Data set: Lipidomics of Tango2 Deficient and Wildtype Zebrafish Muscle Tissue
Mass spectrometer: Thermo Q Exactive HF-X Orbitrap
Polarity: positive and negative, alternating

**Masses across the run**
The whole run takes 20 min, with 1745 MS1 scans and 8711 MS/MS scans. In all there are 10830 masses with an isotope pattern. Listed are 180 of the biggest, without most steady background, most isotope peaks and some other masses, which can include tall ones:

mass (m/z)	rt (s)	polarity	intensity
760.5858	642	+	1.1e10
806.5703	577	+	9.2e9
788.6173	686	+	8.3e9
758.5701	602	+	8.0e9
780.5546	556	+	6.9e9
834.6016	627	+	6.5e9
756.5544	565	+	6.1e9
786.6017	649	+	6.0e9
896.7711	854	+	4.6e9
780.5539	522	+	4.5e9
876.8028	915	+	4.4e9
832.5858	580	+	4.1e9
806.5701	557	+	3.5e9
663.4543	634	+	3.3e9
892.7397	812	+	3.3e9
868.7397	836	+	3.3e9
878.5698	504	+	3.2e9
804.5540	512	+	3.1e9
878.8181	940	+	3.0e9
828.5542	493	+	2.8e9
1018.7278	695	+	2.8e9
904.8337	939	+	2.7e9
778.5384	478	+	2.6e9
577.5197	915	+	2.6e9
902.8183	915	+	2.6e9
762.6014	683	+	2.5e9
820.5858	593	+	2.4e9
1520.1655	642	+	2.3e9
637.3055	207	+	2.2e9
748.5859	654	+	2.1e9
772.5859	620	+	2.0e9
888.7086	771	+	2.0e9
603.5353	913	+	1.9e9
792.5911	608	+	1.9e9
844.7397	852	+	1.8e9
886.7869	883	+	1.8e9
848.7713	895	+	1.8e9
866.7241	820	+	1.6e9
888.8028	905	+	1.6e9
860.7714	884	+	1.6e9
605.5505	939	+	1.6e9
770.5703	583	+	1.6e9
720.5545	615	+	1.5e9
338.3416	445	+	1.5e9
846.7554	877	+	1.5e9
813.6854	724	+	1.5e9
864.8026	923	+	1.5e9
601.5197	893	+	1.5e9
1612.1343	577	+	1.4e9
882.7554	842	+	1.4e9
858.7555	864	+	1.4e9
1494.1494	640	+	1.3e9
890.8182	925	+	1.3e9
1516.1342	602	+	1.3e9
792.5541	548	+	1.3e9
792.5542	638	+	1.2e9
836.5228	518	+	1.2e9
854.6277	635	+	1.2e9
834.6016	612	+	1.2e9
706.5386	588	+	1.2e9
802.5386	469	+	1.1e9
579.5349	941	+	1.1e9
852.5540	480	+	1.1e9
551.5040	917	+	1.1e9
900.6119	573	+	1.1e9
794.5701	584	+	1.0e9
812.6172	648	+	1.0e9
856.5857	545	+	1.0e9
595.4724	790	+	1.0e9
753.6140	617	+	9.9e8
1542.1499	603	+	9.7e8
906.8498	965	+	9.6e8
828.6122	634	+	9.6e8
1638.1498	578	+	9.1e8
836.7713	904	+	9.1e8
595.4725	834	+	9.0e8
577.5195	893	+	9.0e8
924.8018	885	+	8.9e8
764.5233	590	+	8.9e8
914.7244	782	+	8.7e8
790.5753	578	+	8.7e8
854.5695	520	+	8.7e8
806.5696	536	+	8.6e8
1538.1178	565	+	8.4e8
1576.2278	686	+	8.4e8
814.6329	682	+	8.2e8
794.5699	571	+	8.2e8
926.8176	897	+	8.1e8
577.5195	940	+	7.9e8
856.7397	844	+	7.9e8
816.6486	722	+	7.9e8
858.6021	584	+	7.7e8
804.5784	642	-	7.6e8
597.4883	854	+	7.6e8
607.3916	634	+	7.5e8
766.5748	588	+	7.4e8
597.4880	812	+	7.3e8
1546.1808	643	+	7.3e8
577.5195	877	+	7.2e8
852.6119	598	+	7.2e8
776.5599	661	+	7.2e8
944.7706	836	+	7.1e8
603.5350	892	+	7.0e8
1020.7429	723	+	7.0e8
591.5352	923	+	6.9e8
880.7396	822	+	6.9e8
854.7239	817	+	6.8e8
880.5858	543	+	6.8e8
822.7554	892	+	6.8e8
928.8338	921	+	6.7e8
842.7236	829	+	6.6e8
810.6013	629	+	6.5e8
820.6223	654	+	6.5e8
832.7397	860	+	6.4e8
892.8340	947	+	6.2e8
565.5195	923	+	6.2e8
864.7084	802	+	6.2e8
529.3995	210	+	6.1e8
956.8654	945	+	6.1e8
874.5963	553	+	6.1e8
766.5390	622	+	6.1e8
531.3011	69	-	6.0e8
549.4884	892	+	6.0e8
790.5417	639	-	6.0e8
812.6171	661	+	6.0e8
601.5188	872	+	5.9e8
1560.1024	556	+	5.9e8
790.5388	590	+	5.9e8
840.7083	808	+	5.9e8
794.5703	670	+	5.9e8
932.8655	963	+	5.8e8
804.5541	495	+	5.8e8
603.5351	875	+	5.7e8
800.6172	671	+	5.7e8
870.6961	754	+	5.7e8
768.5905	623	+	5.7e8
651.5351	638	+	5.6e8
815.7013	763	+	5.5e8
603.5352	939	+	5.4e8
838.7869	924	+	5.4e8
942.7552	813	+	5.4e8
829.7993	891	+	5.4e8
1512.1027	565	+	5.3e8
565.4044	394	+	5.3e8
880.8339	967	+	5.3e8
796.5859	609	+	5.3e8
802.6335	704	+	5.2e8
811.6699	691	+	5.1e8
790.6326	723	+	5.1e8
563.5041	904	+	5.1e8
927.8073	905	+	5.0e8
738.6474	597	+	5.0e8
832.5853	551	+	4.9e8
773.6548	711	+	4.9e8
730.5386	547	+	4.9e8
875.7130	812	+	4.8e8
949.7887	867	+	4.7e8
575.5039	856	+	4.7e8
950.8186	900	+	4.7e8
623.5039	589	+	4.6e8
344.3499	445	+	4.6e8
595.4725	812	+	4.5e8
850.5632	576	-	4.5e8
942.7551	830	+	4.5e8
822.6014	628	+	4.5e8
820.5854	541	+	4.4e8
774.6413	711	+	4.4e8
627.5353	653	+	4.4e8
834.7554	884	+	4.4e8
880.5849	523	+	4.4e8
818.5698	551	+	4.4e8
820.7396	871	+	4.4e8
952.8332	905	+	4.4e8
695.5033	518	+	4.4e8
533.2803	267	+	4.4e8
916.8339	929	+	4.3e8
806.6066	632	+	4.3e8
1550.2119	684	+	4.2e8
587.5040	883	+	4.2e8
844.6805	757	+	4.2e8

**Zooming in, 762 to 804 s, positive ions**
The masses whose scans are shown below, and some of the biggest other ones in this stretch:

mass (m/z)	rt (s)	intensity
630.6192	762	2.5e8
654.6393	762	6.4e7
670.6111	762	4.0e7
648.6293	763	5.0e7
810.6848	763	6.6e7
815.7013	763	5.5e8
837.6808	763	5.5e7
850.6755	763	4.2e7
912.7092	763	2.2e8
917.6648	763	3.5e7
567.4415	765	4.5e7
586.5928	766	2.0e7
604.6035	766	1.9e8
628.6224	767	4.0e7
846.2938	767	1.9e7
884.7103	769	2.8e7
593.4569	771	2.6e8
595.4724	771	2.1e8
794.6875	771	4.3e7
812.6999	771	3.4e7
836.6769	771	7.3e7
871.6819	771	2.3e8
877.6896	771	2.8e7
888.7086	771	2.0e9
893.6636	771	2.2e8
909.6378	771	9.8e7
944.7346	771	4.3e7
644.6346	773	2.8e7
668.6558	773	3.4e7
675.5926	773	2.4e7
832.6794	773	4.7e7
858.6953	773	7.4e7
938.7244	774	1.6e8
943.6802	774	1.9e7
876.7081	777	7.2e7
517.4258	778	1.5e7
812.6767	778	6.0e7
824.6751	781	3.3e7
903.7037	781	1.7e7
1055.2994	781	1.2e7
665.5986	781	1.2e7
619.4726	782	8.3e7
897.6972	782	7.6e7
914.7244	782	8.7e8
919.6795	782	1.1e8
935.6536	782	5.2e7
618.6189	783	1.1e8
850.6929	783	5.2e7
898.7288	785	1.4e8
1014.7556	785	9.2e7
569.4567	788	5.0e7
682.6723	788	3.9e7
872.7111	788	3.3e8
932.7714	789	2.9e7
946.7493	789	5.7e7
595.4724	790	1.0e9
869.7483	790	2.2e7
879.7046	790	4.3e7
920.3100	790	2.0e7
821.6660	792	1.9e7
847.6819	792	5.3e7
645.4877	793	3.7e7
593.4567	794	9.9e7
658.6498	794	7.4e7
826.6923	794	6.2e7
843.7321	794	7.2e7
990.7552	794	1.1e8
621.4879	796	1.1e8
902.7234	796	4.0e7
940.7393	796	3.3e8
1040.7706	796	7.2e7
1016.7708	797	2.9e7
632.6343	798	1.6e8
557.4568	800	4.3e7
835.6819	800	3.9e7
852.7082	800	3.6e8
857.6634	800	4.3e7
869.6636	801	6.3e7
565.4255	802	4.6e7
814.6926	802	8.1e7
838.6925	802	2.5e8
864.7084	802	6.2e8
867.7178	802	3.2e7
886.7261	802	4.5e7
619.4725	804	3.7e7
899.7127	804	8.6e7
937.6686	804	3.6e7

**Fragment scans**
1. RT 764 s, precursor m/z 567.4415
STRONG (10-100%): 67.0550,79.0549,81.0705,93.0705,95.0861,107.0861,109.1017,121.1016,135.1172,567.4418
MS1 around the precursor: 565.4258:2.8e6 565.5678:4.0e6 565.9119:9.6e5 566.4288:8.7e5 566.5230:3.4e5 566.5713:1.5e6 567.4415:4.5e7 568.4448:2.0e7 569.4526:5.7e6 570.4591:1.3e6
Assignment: The ion is C37H59O4+. (p = 0.99).
Peaks:
  567.4418 = precursor
  135.1172 = C10H15+
  121.1016 = C9H13+
  109.1017 = C8H13+
  107.0861 = C8H11+
  95.0861 = C7H11+
  93.0705 = C7H9+
  81.0705 = C6H9+
  79.0549 = C6H7+
  67.0550 = C5H7+

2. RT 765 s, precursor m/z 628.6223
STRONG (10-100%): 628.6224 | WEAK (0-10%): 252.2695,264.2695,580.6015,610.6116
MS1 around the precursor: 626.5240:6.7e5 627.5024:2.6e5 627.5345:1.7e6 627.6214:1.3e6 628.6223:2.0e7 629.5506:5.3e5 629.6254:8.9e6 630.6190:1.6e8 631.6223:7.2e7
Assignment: Likely inorganic or metal-containing ion. (p = 0.80)

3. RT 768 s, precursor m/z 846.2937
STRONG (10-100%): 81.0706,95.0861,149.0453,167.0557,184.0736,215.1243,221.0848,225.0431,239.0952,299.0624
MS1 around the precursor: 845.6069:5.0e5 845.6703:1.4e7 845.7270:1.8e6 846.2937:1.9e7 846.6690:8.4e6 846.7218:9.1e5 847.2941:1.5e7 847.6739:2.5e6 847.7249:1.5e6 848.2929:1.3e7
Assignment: Likely siloxane background ion. A better scan would help confirm this. (p = 0.93) The spectrum may be mixed.

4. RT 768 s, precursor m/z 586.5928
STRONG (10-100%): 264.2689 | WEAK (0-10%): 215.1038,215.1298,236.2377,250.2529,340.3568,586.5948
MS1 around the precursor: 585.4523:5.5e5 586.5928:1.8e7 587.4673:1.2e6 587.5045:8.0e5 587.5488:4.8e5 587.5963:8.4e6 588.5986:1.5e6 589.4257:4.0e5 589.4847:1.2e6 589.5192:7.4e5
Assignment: Likely formula C40H79NO3 ([M+H-2H2O]+, ion C40H76NO+). (p = 0.86).
Peaks:
  586.5948 = precursor
  264.2689 = C18H34N+

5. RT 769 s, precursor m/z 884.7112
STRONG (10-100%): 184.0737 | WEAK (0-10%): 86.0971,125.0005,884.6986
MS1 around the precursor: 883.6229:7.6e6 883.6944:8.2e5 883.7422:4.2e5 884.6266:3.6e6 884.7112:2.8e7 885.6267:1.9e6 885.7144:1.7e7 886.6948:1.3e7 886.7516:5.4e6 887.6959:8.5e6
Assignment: Likely formula C51H98NO8P ([M+H]+, ion C51H99NO8P+). (p = 0.88).
Peaks:
  184.0737 = C5H15NO4P+
  86.0971 = C5H12N+

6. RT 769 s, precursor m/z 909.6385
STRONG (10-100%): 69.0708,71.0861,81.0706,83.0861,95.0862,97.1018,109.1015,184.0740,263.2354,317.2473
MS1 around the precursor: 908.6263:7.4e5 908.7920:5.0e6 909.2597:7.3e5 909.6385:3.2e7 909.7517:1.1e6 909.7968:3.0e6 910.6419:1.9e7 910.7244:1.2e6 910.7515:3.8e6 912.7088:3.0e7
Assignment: Fragments with one fitting formula: 109.1015 C8H13+, 97.1018 C7H13+, 95.0862 C7H11+, 83.0861 C6H11+, 81.0706 C6H9+, 71.0861 C5H11+. No formula scored well. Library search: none.

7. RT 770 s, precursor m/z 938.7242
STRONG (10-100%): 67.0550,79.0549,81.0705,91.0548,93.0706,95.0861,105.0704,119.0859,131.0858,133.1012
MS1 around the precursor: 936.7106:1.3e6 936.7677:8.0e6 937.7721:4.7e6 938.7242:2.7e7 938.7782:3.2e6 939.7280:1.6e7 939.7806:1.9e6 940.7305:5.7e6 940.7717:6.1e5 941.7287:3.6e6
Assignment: Likely formula C61H92O6 ([M+NH4]+, ion C61H96NO6+). (p = 0.96). Likely class: Glycerolipids.
Peaks:
  133.1012 = C10H13+
  131.0858 = C10H11+
  119.0859 = C9H11+
  105.0704 = C8H9+
  95.0861 = C7H11+
  93.0706 = C7H9+
  91.0548 = C7H7+
  81.0705 = C6H9+
  79.0549 = C6H7+
  67.0550 = C5H7+

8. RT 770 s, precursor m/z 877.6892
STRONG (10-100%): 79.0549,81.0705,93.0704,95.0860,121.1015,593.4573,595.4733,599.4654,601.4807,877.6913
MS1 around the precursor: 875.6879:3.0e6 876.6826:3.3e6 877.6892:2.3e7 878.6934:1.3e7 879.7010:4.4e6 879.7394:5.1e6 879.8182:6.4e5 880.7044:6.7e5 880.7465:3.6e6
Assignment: Fragments with one fitting formula: 121.1015 C9H13+, 95.0860 C7H11+, 93.0704 C7H9+, 81.0705 C6H9+, 79.0549 C6H7+. No formula scored well. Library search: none.

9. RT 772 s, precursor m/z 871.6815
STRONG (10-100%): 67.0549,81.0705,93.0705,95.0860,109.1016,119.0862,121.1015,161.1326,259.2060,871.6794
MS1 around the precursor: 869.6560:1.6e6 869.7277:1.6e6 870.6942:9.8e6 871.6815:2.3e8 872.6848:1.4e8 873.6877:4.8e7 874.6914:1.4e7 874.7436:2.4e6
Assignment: Fragments with one fitting formula: 121.1015 C9H13+, 119.0862 C9H11+, 109.1016 C8H13+, 95.0860 C7H11+, 93.0705 C7H9+, 81.0705 C6H9+, 67.0549 C5H7+. No formula scored well. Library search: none.

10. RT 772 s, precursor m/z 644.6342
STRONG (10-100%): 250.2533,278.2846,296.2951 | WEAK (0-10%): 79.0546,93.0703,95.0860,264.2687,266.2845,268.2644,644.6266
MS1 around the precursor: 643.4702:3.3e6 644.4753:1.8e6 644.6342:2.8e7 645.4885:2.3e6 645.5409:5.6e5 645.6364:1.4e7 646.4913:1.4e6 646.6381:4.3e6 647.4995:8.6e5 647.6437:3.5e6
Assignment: The ion is C43H82NO2+. A better scan would help confirm this. (p = 0.94).
Peaks:
  296.2951 = C19H38NO+
  278.2846 = C19H36N+
  266.2845 = C18H36N+
  264.2687 = C18H34N+
  250.2533 = C17H32N+

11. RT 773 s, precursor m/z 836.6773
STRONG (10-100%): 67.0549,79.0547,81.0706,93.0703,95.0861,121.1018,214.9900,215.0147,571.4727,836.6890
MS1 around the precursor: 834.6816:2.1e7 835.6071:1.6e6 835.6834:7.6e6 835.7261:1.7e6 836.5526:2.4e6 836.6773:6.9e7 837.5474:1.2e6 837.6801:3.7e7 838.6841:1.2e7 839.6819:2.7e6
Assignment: Fragments with one fitting formula: 121.1018 C9H13+, 95.0861 C7H11+, 93.0703 C7H9+, 81.0706 C6H9+, 79.0547 C6H7+, 67.0549 C5H7+. No formula scored well. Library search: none.

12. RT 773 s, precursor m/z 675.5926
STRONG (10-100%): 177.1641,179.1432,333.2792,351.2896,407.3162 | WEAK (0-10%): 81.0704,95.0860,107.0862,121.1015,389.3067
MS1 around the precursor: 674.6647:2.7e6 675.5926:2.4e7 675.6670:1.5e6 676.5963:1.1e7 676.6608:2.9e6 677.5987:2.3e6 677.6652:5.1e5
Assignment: Tentative composition C43H79O5+.
Peaks:
  407.3162 = C25H43O4+
  389.3067 = C25H41O3+
  351.2896 = C22H39O3+
  333.2792 = C22H37O2+
  179.1432 = C12H19O+
  177.1641 = C13H21+
  121.1015 = C9H13+
  107.0862 = C8H11+
  95.0860 = C7H11+
  81.0704 = C6H9+

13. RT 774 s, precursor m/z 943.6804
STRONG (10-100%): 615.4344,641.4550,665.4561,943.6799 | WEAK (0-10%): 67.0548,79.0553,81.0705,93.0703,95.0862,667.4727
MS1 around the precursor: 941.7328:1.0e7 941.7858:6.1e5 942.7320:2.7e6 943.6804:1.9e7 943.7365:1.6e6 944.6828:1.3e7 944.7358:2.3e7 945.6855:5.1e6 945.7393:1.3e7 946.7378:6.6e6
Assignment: Elutes with scan 7, and together they fit one molecule, C61H92O6, as [M+NH4]+ there and [M+Na]+ here. The ion is then C61H92NaO6+.
Peaks:
  943.6799 = precursor
  665.4561 = C43H62NaO4+
  641.4550 = C41H62NaO4+
  95.0862 = C7H11+
  93.0703 = C7H9+
  81.0705 = C6H9+
  79.0553 = C6H7+
  67.0548 = C5H7+

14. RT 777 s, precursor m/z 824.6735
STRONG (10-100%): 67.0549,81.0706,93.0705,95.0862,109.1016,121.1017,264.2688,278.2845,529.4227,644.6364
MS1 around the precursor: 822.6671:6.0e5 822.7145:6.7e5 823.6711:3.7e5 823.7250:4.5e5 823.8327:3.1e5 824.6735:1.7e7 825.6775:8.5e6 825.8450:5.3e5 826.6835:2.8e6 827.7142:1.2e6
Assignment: Fragments with one fitting formula: 121.1017 C9H13+, 109.1016 C8H13+, 95.0862 C7H11+, 93.0705 C7H9+, 81.0706 C6H9+, 67.0549 C5H7+. No formula scored well. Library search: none.

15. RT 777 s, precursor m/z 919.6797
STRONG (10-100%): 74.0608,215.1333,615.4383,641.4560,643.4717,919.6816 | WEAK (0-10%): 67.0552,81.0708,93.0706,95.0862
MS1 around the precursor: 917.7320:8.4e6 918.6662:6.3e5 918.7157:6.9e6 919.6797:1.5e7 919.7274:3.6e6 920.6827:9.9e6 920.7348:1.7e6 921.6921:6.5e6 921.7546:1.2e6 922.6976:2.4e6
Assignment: The ion is C59H92NaO6+. (p = 0.98). Likely class: Glycerolipids. Another ion of the same compound would help confirm this.
Peaks:
  919.6816 = precursor
  643.4717 = C41H64NaO4+
  641.4560 = C41H62NaO4+
  95.0862 = C7H11+
  93.0706 = C7H9+
  81.0708 = C6H9+
  67.0552 = C5H7+

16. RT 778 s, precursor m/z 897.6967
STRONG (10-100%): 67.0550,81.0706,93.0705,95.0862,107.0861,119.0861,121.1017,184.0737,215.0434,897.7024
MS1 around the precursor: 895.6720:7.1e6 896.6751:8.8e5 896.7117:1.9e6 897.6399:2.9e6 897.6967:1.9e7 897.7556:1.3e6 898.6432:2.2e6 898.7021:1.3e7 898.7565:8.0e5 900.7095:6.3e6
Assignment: Elutes with scan 15, and together they fit one molecule, C59H92O6, as [M+Na]+ there and [M+H]+ here. Without that clue: Fragments with one fitting formula: 121.1017 C9H13+, 119.0861 C9H11+, 107.0861 C8H11+, 95.0862 C7H11+, 93.0705 C7H9+, 81.0706 C6H9+, 67.0550 C5H7+. No formula scored well. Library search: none.

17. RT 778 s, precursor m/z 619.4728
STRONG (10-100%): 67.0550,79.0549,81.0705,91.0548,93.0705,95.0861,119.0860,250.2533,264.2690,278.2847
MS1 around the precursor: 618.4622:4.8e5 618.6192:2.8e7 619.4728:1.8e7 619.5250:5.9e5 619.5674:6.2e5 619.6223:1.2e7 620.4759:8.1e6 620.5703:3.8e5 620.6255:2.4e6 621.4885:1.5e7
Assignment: Fragments with one fitting formula: 119.0860 C9H11+, 95.0861 C7H11+, 93.0705 C7H9+, 91.0548 C7H7+, 81.0705 C6H9+, 79.0549 C6H7+, 67.0550 C5H7+. Possible markers: 91.0548 (benzyl or tropylium). No formula scored well. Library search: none.

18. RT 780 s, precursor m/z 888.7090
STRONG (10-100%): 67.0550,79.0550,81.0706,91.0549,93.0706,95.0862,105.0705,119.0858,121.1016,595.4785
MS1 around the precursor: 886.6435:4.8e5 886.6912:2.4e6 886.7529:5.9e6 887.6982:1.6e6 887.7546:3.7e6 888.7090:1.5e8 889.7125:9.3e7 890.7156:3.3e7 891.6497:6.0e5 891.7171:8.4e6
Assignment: The ion is C57H94NO6+. (p = 1.00).
Peaks:
  595.4785 = C42H61NO+•
  121.1016 = C9H13+
  119.0858 = C9H11+
  105.0705 = C8H9+
  95.0862 = C7H11+
  93.0706 = C7H9+
  91.0549 = C7H7+
  81.0706 = C6H9+
  79.0550 = C6H7+
  67.0550 = C5H7+

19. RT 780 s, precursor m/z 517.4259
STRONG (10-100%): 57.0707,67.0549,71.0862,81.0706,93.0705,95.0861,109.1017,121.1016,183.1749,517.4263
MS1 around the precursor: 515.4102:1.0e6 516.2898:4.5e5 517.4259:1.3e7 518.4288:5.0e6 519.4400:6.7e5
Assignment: Tentative composition C33H57O4+.
Peaks:
  517.4263 = precursor
  183.1749 = C12H23O+
  121.1016 = C9H13+
  109.1017 = C8H13+
  95.0861 = C7H11+
  93.0705 = C7H9+
  81.0706 = C6H9+
  71.0862 = C5H11+
  67.0549 = C5H7+
  57.0707 = C4H9+

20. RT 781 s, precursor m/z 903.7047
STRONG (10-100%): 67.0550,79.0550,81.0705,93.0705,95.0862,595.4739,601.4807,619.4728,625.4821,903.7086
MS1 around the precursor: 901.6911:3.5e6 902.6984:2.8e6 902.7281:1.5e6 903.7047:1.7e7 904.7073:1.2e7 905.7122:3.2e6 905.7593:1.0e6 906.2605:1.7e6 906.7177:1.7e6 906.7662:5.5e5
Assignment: Fragments with one fitting formula: 95.0862 C7H11+, 93.0705 C7H9+, 81.0705 C6H9+, 79.0550 C6H7+, 67.0550 C5H7+. No formula scored well. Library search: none.

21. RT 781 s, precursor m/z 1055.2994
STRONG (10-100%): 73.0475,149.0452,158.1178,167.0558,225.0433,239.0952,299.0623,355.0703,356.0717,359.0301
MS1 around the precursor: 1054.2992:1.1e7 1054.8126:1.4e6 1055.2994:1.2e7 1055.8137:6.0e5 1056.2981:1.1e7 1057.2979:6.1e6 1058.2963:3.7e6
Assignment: Fragments with one fitting formula: 158.1178 C8H16NO2+, 149.0452 C5H9O5+. No formula scored well. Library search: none.

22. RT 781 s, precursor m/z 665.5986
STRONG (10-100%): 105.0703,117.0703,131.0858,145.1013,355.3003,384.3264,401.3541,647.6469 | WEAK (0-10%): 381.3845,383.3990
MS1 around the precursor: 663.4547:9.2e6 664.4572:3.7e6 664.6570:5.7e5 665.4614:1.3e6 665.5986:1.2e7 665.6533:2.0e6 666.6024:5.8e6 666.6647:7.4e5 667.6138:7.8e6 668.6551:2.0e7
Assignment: Tentative composition C44H77N2O2+. (p = 0.53).
Candidates for C44H76N2O2 [M+H]+, with the chance of each:
  0.08 CCCCCCCCC=CCCCCCCCC(=O)NCc1cccc(CNC(=O)CCCCCCCC=CCCCCCCCC)c1
  0.05 CCCCCCCCC=CCCCCCCCC(=O)NCc1ccc(CNC(=O)CCCCCCCC=CCCCCCCCC)cc1
  0.87 none of these
Peaks:
  401.3541 = C26H45N2O+
  384.3264 = C26H42NO+
  381.3845 = C24H49N2O+
  355.3003 = C25H39O+
  145.1013 = C11H13+
  131.0858 = C10H11+
  117.0703 = C9H9+
  105.0703 = C8H9+

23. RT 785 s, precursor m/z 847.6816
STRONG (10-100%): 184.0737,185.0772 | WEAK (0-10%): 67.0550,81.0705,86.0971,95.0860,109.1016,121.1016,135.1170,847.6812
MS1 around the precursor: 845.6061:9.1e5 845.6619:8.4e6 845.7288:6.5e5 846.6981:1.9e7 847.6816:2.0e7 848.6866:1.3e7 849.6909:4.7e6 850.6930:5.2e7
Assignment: Fragments with one fitting formula: 135.1170 C10H15+, 121.1016 C9H13+, 109.1016 C8H13+, 95.0860 C7H11+, 86.0971 C5H12N+, 81.0705 C6H9+, 67.0550 C5H7+. No formula scored well. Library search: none.

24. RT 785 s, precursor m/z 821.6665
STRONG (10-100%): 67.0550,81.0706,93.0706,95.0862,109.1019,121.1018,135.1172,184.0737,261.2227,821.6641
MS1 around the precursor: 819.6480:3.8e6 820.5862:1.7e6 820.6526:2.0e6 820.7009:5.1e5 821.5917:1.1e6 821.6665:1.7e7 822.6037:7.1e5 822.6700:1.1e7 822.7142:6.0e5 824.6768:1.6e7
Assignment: Fragments with one fitting formula: 135.1172 C10H15+, 121.1018 C9H13+, 109.1019 C8H13+, 95.0862 C7H11+, 93.0706 C7H9+, 81.0706 C6H9+, 67.0550 C5H7+. No formula scored well. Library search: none.

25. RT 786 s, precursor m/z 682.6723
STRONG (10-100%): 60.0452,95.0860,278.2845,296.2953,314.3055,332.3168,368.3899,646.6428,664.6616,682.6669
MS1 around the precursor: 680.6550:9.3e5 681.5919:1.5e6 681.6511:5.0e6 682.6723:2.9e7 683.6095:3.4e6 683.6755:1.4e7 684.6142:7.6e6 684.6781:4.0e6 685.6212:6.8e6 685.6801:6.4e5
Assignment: Tentatively the lipid Cer 43:0;O3 (C43H87NO4, [M+H]+). (p = 0.61).
Peaks:
  682.6669 = precursor
  664.6616 = C43H86NO3+ loss of H2O
  368.3899 = C24H50NO+
  332.3168 = C19H42NO3+
  296.2953 = C19H38NO+
  278.2845 = C19H36N+
  95.0860 = C7H11+
  60.0452 = C2H6NO+

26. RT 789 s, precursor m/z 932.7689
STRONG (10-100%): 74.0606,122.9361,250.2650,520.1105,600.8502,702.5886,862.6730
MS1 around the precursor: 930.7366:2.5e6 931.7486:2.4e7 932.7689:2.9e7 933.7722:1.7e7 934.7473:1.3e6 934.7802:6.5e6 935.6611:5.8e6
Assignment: Tentative composition C60H102NO6+. A better scan would help confirm this. Some main peaks are unassigned, so the spectrum may be mixed.

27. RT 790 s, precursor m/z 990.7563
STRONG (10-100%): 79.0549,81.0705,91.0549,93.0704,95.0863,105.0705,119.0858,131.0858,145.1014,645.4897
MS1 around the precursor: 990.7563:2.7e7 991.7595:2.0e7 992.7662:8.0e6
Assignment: The ion is C65H100NO6+. (p = 0.99).
Peaks:
  645.4897 = C43H65O4+
  145.1014 = C11H13+
  131.0858 = C10H11+
  119.0858 = C9H11+
  105.0705 = C8H9+
  95.0863 = C7H11+
  93.0704 = C7H9+
  91.0549 = C7H7+
  81.0705 = C6H9+
  79.0549 = C6H7+

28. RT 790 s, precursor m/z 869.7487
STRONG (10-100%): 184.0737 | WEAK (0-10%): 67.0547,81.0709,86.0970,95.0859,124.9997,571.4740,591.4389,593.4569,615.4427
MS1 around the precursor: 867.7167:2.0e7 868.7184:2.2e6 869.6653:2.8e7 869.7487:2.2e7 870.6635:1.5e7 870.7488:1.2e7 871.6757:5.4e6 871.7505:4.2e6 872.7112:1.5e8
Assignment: Tentatively the lipid SM 46:2;O2 (C51H101N2O6P, [M+H]+). (p = 0.62) The spectrum may be mixed.
Peaks:
  184.0737 = C5H15NO4P+
  86.0970 = C5H12N+

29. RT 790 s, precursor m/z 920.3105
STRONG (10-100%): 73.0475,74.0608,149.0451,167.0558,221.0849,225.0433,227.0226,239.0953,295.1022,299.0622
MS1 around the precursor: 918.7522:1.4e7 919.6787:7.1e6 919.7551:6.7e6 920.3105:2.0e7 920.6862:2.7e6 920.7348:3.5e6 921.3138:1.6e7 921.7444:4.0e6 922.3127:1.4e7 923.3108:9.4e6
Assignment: Likely siloxane background ion. (p = 0.95)

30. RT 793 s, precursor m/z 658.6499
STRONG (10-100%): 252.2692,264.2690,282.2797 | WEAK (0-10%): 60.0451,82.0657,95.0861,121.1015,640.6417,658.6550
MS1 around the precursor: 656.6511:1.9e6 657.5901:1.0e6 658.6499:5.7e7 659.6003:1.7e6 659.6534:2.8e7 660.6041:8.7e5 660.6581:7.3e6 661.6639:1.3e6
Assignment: The fragments point to ceramide: Cer 18:1;O2/26:1, C44H85NO3, [M+H-H2O]+.
Peaks:
  658.6550 = precursor
  282.2797 = C18H36NO+
  264.2690 = C18H34N+
  252.2692 = C17H34N+

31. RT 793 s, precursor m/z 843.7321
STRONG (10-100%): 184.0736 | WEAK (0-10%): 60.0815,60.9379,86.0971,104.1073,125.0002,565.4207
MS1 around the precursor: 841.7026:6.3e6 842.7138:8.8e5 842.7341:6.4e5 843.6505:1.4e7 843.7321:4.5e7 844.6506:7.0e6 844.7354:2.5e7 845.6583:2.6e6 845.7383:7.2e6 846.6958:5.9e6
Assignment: sphingomyelin; SM 44:1;O2; C49H99N2O6P; [M+H]+.
Peaks:
  184.0736 = C5H15NO4P+
  86.0971 = C5H12N+

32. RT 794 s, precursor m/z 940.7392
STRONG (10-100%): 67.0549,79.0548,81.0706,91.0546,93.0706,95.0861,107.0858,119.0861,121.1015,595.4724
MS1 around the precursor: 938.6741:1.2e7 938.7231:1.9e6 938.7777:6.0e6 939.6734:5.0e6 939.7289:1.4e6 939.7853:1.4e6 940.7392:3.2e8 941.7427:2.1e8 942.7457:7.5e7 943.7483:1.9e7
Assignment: triacylglycerol; TG 58:12; C61H94O6; [M+NH4]+.
Peaks:
  121.1015 = C9H13+
  119.0861 = C9H11+
  107.0858 = C8H11+
  95.0861 = C7H11+
  93.0706 = C7H9+
  91.0546 = C7H7+
  81.0706 = C6H9+
  79.0548 = C6H7+
  67.0549 = C5H7+

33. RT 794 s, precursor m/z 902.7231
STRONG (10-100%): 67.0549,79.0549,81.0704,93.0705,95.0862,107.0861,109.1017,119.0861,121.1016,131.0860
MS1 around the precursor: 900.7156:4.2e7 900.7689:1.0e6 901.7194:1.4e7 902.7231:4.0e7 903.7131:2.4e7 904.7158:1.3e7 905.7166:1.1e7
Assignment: [M+NH4]+ of TG 55:10, C58H92O6 (rule-based lipid annotation). Sum composition; the individual chains are not resolved.
Peaks:
  131.0860 = C10H11+
  121.1016 = C9H13+
  119.0861 = C9H11+
  109.1017 = C8H13+
  107.0861 = C8H11+
  95.0862 = C7H11+
  93.0705 = C7H9+
  81.0704 = C6H9+
  79.0549 = C6H7+
  67.0549 = C5H7+

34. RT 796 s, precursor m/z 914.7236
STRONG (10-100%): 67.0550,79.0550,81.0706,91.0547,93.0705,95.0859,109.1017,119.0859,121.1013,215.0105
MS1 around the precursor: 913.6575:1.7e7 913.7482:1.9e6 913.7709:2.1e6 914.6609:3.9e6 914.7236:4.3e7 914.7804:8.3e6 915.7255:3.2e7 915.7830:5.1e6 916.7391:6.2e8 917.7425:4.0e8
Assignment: This mass peaks at the same time as that of scan 15, and together they fit one molecule, C59H92O6, as [M+Na]+ there and [M+NH4]+ here. The ion is then C59H96NO6+.
Peaks:
  121.1013 = C9H13+
  119.0859 = C9H11+
  109.1017 = C8H13+
  95.0859 = C7H11+
  93.0705 = C7H9+
  91.0547 = C7H7+
  81.0706 = C6H9+
  79.0550 = C6H7+
  67.0550 = C5H7+

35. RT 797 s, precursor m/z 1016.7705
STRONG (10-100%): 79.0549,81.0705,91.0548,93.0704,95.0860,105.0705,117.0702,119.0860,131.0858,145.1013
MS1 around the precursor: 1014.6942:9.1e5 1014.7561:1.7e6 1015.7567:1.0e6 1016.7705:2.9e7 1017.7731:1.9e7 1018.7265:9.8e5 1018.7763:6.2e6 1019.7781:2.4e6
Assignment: Likely formula C67H98O6 ([M+NH4]+, ion C67H102NO6+). (p = 0.97). Likely class: Glycerolipids.
Peaks:
  145.1013 = C11H13+
  131.0858 = C10H11+
  119.0860 = C9H11+
  117.0702 = C9H9+
  105.0705 = C8H9+
  95.0860 = C7H11+
  93.0704 = C7H9+
  91.0548 = C7H7+
  81.0705 = C6H9+
  79.0549 = C6H7+

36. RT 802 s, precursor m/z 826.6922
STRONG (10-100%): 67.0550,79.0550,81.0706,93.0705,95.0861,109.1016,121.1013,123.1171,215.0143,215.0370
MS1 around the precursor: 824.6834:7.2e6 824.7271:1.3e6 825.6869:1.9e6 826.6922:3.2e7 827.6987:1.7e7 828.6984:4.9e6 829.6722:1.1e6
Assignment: Likely formula C52H88O6 ([M+NH4]+, ion C52H92NO6+). (p = 0.97).
Peaks:
  123.1171 = C9H15+
  121.1013 = C9H13+
  109.1016 = C8H13+
  95.0861 = C7H11+
  93.0705 = C7H9+
  81.0706 = C6H9+
  79.0550 = C6H7+
  67.0550 = C5H7+

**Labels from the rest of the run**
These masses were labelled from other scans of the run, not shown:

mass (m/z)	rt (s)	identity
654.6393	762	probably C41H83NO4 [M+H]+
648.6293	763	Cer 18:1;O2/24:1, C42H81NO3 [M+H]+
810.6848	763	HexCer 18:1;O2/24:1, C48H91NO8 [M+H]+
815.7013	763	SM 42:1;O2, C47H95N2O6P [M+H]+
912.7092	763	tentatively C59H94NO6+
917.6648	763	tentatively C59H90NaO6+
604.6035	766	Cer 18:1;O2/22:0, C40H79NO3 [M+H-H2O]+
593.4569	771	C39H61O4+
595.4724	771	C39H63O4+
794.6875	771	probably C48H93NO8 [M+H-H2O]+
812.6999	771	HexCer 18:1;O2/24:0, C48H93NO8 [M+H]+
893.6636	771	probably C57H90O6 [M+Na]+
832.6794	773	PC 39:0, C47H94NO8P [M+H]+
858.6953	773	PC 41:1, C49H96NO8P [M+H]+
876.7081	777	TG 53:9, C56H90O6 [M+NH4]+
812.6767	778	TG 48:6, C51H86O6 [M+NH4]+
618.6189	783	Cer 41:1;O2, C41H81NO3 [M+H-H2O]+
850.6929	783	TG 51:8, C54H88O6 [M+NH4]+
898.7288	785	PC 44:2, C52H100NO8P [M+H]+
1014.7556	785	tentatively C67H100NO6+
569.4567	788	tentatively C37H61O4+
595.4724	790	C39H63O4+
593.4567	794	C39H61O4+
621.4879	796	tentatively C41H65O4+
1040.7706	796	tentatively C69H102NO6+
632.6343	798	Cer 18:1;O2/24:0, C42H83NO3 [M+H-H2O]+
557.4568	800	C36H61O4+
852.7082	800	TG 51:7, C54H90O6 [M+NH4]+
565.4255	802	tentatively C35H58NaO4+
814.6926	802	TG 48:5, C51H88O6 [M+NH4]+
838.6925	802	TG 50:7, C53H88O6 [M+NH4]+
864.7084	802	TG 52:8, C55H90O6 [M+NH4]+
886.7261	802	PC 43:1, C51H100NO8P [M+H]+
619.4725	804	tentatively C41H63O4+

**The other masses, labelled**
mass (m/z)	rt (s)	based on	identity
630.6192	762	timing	probably [M+H-H2O]+ of the molecule that gives 648.6293 (Cer 18:1;O2/24:1)
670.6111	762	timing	probably [M+Na]+ of the molecule that gives 648.6293 (Cer 18:1;O2/24:1)
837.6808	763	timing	probably [M+Na]+ of the molecule that gives 815.7013 (SM 42:1;O2)
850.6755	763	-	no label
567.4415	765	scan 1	C37H59O4+
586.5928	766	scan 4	probably C40H79NO3 [M+H-2H2O]+
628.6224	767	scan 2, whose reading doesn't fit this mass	no label
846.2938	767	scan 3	probably a siloxane background ion
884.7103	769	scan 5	probably C51H98NO8P [M+H]+
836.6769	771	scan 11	no label
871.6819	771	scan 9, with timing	probably [M+H]+ of the molecule that gives 893.6636 (C57H90O6)
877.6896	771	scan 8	no label
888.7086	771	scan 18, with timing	probably [M+NH4]+ of the molecule that gives 893.6636 (C57H90O6)
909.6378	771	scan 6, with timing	probably [M+K]+ of the molecule that gives 893.6636 (C57H90O6)
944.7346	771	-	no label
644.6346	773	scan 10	probably C43H82NO2+
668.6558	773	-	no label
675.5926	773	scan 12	tentatively C43H79O5+
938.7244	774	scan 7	probably C61H92O6 [M+NH4]+
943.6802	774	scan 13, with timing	probably [M+Na]+ of the molecule that gives 938.7244 (C61H92O6)
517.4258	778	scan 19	tentatively C33H57O4+
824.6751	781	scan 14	no label
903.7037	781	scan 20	no label
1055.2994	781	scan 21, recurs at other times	no label (perhaps background, or a peak's tail)
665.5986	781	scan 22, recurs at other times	tentatively C44H77N2O2+ (perhaps background, or a peak's tail)
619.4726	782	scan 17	no label
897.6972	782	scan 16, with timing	probably [M+H]+ of the molecule that gives 914.7244 (C59H92O6)
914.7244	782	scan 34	probably C59H92O6 [M+NH4]+
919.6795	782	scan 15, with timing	probably [M+Na]+ of the molecule that gives 914.7244 (C59H92O6)
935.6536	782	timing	probably [M+K]+ of the molecule that gives 914.7244 (C59H92O6)
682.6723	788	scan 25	tentatively Cer 43:0;O3, C43H87NO4 [M+H]+
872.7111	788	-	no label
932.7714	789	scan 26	tentatively C60H102NO6+ (the spectrum may be mixed)
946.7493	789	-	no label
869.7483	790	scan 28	tentatively SM 46:2;O2, C51H101N2O6P [M+H]+ (the spectrum may be mixed)
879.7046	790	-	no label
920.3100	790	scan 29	probably a siloxane background ion
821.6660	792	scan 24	no label
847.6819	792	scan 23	no label
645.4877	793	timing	probably an in-source fragment of the molecule that gives 990.7552 (C65H100NO6+)
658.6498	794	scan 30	Cer 18:1;O2/26:1, C44H85NO3 [M+H-H2O]+
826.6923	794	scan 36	probably C52H88O6 [M+NH4]+
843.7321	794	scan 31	SM 44:1;O2, C49H99N2O6P [M+H]+
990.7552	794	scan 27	C65H100NO6+
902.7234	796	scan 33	TG 55:10, C58H92O6 [M+NH4]+
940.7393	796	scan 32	TG 58:12, C61H94O6 [M+NH4]+
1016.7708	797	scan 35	probably C67H98O6 [M+NH4]+
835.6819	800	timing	probably [M+H]+ of the molecule that gives 852.7082 (TG 51:7)
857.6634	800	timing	probably [M+Na]+ of the molecule that gives 852.7082 (TG 51:7)
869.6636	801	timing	probably [M+Na]+ of the molecule that gives 864.7084 (TG 52:8)
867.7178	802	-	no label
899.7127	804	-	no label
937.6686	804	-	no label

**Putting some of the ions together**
- At 763 s, 2 masses probably come from one molecule, SM 42:1;O2 (C47H95N2O6P): 815.7013 [M+H]+ and 837.6808 [M+Na]+.
- At 763 s, 3 masses probably come from one molecule, Cer 18:1;O2/24:1 (C42H81NO3): 648.6293 [M+H]+, 670.6111 [M+Na]+ and 630.6192 [M+H-H2O]+.
- At 771 s, 4 masses probably come from one molecule, C57H90O6: 893.6636 [M+Na]+, 871.6819 [M+H]+, 888.7086 [M+NH4]+ and 909.6378 [M+K]+.
- At 774 s, 2 masses probably come from one molecule, C61H92O6: 938.7244 [M+NH4]+ and 943.6802 [M+Na]+.
- At 782 s, 4 masses probably come from one molecule, C59H92O6: 914.7244 [M+NH4]+, 897.6972 [M+H]+, 919.6795 [M+Na]+ and 935.6536 [M+K]+.
- At 800 s, 3 masses probably come from one molecule, TG 51:7 (C54H90O6): 852.7082 [M+NH4]+, 835.6819 [M+H]+ and 857.6634 [M+Na]+.
- At 802 s, 2 masses probably come from one molecule, TG 52:8 (C55H90O6): 864.7084 [M+NH4]+ and 869.6636 [M+Na]+.